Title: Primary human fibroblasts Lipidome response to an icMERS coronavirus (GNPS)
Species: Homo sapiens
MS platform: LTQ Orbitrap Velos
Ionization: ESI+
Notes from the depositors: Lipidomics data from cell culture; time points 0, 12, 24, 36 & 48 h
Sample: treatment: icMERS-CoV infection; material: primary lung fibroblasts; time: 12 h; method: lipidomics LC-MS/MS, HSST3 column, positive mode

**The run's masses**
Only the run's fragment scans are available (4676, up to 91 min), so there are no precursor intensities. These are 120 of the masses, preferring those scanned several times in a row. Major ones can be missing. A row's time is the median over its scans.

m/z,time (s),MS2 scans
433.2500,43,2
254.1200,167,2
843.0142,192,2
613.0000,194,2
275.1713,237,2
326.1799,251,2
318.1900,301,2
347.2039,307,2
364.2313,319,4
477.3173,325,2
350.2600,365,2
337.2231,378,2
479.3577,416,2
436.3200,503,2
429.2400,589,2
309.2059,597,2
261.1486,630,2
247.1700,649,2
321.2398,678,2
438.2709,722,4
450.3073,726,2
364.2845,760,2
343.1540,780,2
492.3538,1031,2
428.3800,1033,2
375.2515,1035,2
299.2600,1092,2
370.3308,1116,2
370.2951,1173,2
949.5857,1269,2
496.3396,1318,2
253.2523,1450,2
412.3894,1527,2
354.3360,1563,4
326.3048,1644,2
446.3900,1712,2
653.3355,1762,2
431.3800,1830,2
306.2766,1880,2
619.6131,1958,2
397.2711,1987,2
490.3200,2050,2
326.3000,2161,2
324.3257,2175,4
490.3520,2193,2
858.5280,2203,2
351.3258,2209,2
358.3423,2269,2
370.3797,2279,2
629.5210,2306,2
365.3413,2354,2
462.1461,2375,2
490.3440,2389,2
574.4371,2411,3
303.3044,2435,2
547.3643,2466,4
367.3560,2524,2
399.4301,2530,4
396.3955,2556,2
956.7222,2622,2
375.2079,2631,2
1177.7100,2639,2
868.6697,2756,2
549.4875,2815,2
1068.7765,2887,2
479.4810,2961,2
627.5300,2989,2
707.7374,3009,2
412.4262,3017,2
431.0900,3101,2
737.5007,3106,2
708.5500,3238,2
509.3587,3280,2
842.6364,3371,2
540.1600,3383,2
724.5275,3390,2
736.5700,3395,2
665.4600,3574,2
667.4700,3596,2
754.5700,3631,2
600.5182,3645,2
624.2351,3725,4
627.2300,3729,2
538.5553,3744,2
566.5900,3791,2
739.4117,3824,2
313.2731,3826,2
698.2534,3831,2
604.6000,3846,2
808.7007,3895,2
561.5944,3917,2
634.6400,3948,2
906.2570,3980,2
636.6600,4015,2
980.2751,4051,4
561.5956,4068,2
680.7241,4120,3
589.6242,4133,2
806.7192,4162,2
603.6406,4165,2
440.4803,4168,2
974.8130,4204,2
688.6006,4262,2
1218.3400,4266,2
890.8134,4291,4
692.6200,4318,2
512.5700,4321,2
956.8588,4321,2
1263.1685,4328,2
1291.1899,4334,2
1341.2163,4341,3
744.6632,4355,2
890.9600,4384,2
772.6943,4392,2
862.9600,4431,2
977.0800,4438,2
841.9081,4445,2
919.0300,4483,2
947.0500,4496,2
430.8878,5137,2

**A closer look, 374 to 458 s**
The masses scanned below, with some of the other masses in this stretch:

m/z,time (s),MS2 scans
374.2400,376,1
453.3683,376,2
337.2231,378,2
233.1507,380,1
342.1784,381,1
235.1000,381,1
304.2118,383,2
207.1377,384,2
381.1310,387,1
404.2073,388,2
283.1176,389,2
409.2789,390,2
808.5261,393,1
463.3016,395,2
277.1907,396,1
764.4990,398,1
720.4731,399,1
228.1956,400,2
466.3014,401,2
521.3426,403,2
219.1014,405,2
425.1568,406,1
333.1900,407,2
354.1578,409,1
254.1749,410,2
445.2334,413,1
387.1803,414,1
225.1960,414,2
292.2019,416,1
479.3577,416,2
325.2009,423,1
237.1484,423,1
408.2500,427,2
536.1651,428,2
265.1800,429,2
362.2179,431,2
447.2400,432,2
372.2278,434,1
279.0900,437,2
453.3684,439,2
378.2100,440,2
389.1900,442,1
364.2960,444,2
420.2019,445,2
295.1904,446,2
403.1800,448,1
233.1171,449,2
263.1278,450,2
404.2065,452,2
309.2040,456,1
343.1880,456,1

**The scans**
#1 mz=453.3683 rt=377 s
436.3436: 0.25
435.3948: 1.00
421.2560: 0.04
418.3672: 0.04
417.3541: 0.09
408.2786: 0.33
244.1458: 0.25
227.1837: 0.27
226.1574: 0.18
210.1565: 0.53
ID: Best ion formula, uncertain: C26H49N2O4+. A better scan would help confirm this. Some main peaks are unassigned, so the spectrum may be mixed.

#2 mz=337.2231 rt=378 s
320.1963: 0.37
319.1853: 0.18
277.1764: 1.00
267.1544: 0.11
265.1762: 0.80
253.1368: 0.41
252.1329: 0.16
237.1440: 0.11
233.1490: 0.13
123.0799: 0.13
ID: Precursor loses NH3 to 320.1963.

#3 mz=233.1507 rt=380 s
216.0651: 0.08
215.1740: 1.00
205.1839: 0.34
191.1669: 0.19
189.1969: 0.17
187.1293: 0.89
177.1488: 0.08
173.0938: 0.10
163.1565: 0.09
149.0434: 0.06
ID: Best ion formula, uncertain: C13H22NaO2+. This ion alone may not settle the call. Some main peaks are unassigned, so the spectrum may be mixed.

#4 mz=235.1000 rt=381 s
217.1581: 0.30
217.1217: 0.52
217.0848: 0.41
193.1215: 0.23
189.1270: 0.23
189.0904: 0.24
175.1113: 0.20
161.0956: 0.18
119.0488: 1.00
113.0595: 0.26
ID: Unassigned.

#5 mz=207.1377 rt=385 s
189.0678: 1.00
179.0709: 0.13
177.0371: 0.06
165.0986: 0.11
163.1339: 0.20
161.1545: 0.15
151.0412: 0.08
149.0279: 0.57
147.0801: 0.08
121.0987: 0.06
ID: Composition C13H19O2+; not identified further. A better scan would help confirm this. Some main peaks are unassigned, so the spectrum may be mixed.

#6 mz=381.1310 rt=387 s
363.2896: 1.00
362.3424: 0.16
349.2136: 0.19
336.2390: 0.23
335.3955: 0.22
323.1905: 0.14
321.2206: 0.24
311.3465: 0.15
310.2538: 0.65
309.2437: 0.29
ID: Best ion formula, uncertain: C20H22NaO6+. This ion alone may not settle the call.

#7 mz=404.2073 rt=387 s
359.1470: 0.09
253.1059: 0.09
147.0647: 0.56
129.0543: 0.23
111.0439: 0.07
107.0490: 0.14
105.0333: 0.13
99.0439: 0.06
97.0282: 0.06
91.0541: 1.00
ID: Peaks explained: 359.1470 C20H23O6+, 147.0647 C6H11O4+, 129.0543 C6H9O3+, 107.0490 C7H7O+, 105.0333 C7H5O+, 91.0541 C7H7+. Composition C22H30NO6+; not identified further. Estimated probability 0.94.

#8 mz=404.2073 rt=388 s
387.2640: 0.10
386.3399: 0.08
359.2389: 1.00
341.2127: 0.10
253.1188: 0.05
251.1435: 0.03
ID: Composition C22H30NO6+; not identified further. A better scan would help confirm this. Some main peaks are unassigned, so the spectrum may be mixed.

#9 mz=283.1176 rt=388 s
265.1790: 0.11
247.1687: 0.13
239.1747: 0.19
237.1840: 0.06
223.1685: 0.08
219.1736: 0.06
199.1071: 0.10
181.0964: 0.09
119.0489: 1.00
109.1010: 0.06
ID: Peaks explained: 119.0489 C8H7O+, 109.1010 C8H13+. Ion C14H19O6+, likely [M+H]+ of C14H18O6; structure open. Estimated probability 0.80.

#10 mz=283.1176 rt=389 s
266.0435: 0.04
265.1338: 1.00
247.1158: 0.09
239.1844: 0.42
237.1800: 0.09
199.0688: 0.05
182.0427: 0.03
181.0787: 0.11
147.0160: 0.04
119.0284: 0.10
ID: Best ion formula, uncertain: C14H19O6+. A better scan would help confirm this. Some main peaks are unassigned, so the spectrum may be mixed.

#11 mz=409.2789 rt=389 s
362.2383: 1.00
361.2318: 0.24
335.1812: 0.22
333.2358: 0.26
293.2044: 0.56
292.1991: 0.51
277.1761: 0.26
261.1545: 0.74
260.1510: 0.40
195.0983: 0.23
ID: Not annotated.

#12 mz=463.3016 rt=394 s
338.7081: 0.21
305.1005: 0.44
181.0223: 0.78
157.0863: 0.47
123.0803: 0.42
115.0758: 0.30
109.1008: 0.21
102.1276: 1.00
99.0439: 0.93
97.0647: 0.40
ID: Small ions: 157.0863 C8H13O3+, 115.0758 C6H11O2+, 109.1008 C8H13+, 102.1276 C6H16N+.

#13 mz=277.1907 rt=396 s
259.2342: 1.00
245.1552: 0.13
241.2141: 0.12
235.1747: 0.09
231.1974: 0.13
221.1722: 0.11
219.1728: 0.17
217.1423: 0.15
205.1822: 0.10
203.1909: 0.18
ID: Best ion formula, uncertain: C16H25N2O2+. A better scan would help confirm this.

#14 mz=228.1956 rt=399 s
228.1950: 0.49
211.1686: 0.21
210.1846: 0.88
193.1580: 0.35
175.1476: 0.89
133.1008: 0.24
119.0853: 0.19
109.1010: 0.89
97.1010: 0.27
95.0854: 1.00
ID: Composition C13H26NO2+; not identified further. Estimated probability 1.00. Likely class: Fatty Acyls.

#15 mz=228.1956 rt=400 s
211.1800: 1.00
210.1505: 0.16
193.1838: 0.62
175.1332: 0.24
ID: Best ion formula, uncertain: C13H26NO2+. Some main peaks are unassigned, so the spectrum may be mixed.

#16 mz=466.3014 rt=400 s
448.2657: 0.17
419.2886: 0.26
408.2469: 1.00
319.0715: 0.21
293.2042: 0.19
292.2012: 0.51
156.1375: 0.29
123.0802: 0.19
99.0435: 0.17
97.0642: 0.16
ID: Unknown.

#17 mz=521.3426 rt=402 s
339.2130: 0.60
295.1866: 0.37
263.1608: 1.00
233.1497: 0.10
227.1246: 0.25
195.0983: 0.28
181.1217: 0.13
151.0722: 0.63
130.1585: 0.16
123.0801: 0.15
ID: Formula candidates: C25H49N2O9+ 0.19. Small ions: 130.1585 C8H20N+.

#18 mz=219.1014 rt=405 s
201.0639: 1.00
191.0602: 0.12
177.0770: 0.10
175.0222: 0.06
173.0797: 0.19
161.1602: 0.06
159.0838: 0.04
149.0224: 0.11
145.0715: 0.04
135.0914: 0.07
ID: Composition C13H15O3+; not identified further. A better scan would help confirm this. Some main peaks are unassigned, so the spectrum may be mixed.

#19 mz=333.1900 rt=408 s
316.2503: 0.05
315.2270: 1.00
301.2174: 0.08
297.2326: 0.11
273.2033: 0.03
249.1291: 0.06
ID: Composition C17H25N4O3+; not identified further. A better scan would help confirm this. Some main peaks are unassigned, so the spectrum may be mixed.

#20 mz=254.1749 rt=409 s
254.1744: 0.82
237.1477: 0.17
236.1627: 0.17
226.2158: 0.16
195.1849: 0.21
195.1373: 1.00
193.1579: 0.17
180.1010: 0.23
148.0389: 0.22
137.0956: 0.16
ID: Composition C14H24NO3+; not identified further. Estimated probability 0.99.
Ranked candidates for C14H23NO3 [M+H]+:
  2-(2,4-ditert-butyl-5-oxofuran-2-yl)acetamide, CC(C)(C)C1=CC(CC(N)=O)(C(C)(C)C)OC1=O 6%
  CC(C)C1C(=O)NC(=O)CC12CCOC(C)(C)C2 4%
  CCCC1C(=O)NC(=O)CC12CCOC(C)(C)C2 3%
  other 87%

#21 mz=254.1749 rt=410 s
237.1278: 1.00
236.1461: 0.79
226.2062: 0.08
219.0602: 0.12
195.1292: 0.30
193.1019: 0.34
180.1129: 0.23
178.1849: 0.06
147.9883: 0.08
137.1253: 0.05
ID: Best ion formula, uncertain: C14H24NO3+. Some main peaks are unassigned, so the spectrum may be mixed.

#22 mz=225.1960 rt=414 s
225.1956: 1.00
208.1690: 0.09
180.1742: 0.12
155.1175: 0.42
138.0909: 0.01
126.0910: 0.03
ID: Ion C13H25N2O+, likely [M+H]+ of C13H24N2O; structure open. Estimated probability 0.79.

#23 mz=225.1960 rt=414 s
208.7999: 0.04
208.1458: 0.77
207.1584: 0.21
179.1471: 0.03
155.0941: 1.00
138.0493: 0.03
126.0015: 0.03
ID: Composition C13H25N2O+; not identified further. A better scan would help confirm this. Some main peaks are unassigned, so the spectrum may be mixed.

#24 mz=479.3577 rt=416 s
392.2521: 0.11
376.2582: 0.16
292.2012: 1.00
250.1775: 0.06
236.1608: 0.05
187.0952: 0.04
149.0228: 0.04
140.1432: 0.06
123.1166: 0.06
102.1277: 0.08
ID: Formula candidates: C26H47N4O4+ 0.10. Small ions: 140.1432 C9H18N+, 123.1166 C9H15+, 102.1277 C6H16N+.

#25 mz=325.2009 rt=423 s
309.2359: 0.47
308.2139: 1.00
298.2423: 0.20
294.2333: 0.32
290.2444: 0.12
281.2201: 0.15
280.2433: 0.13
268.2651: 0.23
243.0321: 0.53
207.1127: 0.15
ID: Best ion formula, uncertain: C18H29O5+. A better scan would help confirm this. Some main peaks are unassigned, so the spectrum may be mixed.

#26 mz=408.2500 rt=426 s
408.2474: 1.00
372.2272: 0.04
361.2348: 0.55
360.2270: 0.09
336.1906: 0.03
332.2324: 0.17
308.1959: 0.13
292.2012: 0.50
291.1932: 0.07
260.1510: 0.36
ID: Formula candidates: C21H34N3O5+ 0.18.

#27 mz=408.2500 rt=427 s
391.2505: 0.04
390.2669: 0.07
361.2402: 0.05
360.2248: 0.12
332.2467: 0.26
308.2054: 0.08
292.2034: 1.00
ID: Formula candidates: C26H34NO3+ 0.08.

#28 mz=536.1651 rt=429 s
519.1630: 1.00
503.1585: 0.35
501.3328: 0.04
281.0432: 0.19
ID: Likely siloxane background ion. A better scan would help confirm this. Estimated probability 0.93.

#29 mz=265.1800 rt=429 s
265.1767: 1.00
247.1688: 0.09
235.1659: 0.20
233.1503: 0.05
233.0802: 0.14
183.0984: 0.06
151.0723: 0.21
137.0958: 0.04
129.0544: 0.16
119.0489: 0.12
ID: Precursor loses H2O to 247.1688.

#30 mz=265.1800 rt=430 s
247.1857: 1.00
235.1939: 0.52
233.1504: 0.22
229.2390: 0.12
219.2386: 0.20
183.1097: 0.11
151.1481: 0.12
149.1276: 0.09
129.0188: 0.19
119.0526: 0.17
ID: Composition C16H25O3+; not identified further. A better scan would help confirm this. Some main peaks are unassigned, so the spectrum may be mixed.

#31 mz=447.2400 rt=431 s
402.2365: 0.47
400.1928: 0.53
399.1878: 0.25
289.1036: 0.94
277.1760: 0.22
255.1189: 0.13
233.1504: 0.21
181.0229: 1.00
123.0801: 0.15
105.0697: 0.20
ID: Small ions: 105.0697 C8H9+.

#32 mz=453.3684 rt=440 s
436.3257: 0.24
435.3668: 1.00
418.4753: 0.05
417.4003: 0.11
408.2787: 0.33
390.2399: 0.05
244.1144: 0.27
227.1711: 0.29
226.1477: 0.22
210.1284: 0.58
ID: Best ion formula, uncertain: C26H49N2O4+. A better scan would help confirm this. Some main peaks are unassigned, so the spectrum may be mixed.

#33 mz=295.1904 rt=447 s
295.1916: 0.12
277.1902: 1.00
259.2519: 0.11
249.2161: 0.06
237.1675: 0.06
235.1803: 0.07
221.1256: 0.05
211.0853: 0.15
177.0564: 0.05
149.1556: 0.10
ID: Composition C17H27O4+; not identified further. A better scan would help confirm this. Some main peaks are unassigned, so the spectrum may be mixed.

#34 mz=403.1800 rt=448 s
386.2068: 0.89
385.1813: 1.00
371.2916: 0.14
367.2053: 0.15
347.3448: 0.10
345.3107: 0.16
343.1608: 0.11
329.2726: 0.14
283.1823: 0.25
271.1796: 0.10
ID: Precursor loses HCl to 367.2053, C2H4O2 to 343.1608.

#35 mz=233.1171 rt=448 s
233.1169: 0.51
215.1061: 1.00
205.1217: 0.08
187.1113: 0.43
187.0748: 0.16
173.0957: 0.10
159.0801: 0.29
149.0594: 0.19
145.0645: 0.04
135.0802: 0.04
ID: Peaks explained: 215.1061 C14H15O2+, 187.1113 C13H15O+, 159.0801 C11H11O+, 149.0594 C9H9O2+. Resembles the [M+H]+ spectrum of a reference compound (CCC=Cc1oc(O)c2c1CCC=C2, m/z 191.1067); the precursor differs by +C2H2O. So [M+H]+ of C14H16O3. The scaffold is a hypothesis.

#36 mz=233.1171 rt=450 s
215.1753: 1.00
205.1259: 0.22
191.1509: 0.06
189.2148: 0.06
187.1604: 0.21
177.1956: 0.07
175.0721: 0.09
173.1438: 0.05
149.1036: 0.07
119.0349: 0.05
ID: Composition C14H17O3+; not identified further. A better scan would help confirm this. Some main peaks are unassigned, so the spectrum may be mixed.

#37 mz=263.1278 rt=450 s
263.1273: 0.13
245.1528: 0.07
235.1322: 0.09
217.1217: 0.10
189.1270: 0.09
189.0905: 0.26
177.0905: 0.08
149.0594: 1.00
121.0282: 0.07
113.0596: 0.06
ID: Composition C15H19O4+; not identified further. Estimated probability 1.00.

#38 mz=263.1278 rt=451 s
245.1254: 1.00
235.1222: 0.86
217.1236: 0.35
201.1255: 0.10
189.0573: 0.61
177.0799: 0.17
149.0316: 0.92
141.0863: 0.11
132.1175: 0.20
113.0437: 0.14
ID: Composition C15H19O4+; not identified further. A better scan would help confirm this. Some main peaks are unassigned, so the spectrum may be mixed.

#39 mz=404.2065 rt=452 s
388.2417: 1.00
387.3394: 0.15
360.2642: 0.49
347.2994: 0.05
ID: Best ion formula, uncertain: C22H30NO6+. A better scan would help confirm this. Some main peaks are unassigned, so the spectrum may be mixed.

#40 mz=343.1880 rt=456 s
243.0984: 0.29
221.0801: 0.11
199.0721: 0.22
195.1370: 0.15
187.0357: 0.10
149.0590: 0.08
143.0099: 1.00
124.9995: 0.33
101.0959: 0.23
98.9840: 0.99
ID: Fragment formulas: 143.0099 C2H8O5P+, 124.9995 C2H6O4P+, 98.9840 H4O4P+. Tentatively bis(2-butoxyethyl) 2-hydroxyethyl phosphate, CCCCOCCOP(=O)(OCCO)OCCOCCCC or a related isomer (C14H31O7P, [M+H]+). Estimated probability 0.52. Likely class: Organic phosphoric acids and derivatives.
Ranked candidates for C14H31O7P [M+H]+:
  bis(2-butoxyethyl) 2-hydroxyethyl phosphate, CCCCOCCOP(=O)(OCCO)OCCOCCCC 35%
  CCCCOCCOCCOP(=O)(O)OCCOCCCC (in silico) 5%
  other 60%

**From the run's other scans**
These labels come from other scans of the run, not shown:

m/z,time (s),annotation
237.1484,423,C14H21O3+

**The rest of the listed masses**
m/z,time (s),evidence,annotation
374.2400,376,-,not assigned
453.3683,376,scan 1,tentatively C26H49N2O4+ (the spectrum may be mixed)
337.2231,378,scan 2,not assigned
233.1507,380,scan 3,tentatively C13H22NaO2+ (the spectrum may be mixed)
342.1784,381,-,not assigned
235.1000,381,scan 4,not assigned
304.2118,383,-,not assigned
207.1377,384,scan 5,probably C13H19O2+ (the spectrum may be mixed)
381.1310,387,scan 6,tentatively C20H22NaO6+
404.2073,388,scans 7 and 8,C22H30NO6+
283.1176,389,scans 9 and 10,probably C14H18O6 [M+H]+
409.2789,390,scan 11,not assigned
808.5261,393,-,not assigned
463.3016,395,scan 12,not assigned
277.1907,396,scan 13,tentatively C16H25N2O2+
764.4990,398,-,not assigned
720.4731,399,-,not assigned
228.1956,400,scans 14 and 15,C13H26NO2+
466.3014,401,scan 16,not assigned
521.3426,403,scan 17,not assigned
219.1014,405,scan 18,probably C13H15O3+ (the spectrum may be mixed)
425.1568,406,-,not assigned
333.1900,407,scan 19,probably C17H25N4O3+ (the spectrum may be mixed)
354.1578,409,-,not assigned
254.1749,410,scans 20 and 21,C14H24NO3+
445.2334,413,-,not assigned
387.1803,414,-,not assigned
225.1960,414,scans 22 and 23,probably C13H24N2O [M+H]+
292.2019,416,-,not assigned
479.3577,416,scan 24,not assigned
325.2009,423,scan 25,tentatively C18H29O5+ (the spectrum may be mixed)
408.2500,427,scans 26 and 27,not assigned
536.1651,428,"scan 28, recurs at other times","probably a siloxane background ion (perhaps background, or a peak's tail)"
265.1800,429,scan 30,probably C16H25O3+ (the spectrum may be mixed)
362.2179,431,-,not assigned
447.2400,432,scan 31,not assigned
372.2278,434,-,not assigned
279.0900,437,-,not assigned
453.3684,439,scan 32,tentatively C26H49N2O4+ (the spectrum may be mixed)
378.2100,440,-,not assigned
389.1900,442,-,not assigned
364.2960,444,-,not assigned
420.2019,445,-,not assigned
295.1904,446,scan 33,probably C17H27O4+ (the spectrum may be mixed)
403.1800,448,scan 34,not assigned
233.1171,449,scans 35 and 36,probably C14H16O3 [M+H]+
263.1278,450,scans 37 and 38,C15H19O4+
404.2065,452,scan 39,tentatively C22H30NO6+ (the spectrum may be mixed)
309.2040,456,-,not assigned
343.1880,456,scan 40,"tentatively bis(2-butoxyethyl) 2-hydroxyethyl phosphate or an isomer, C14H31O7P [M+H]+, usually a lab contaminant"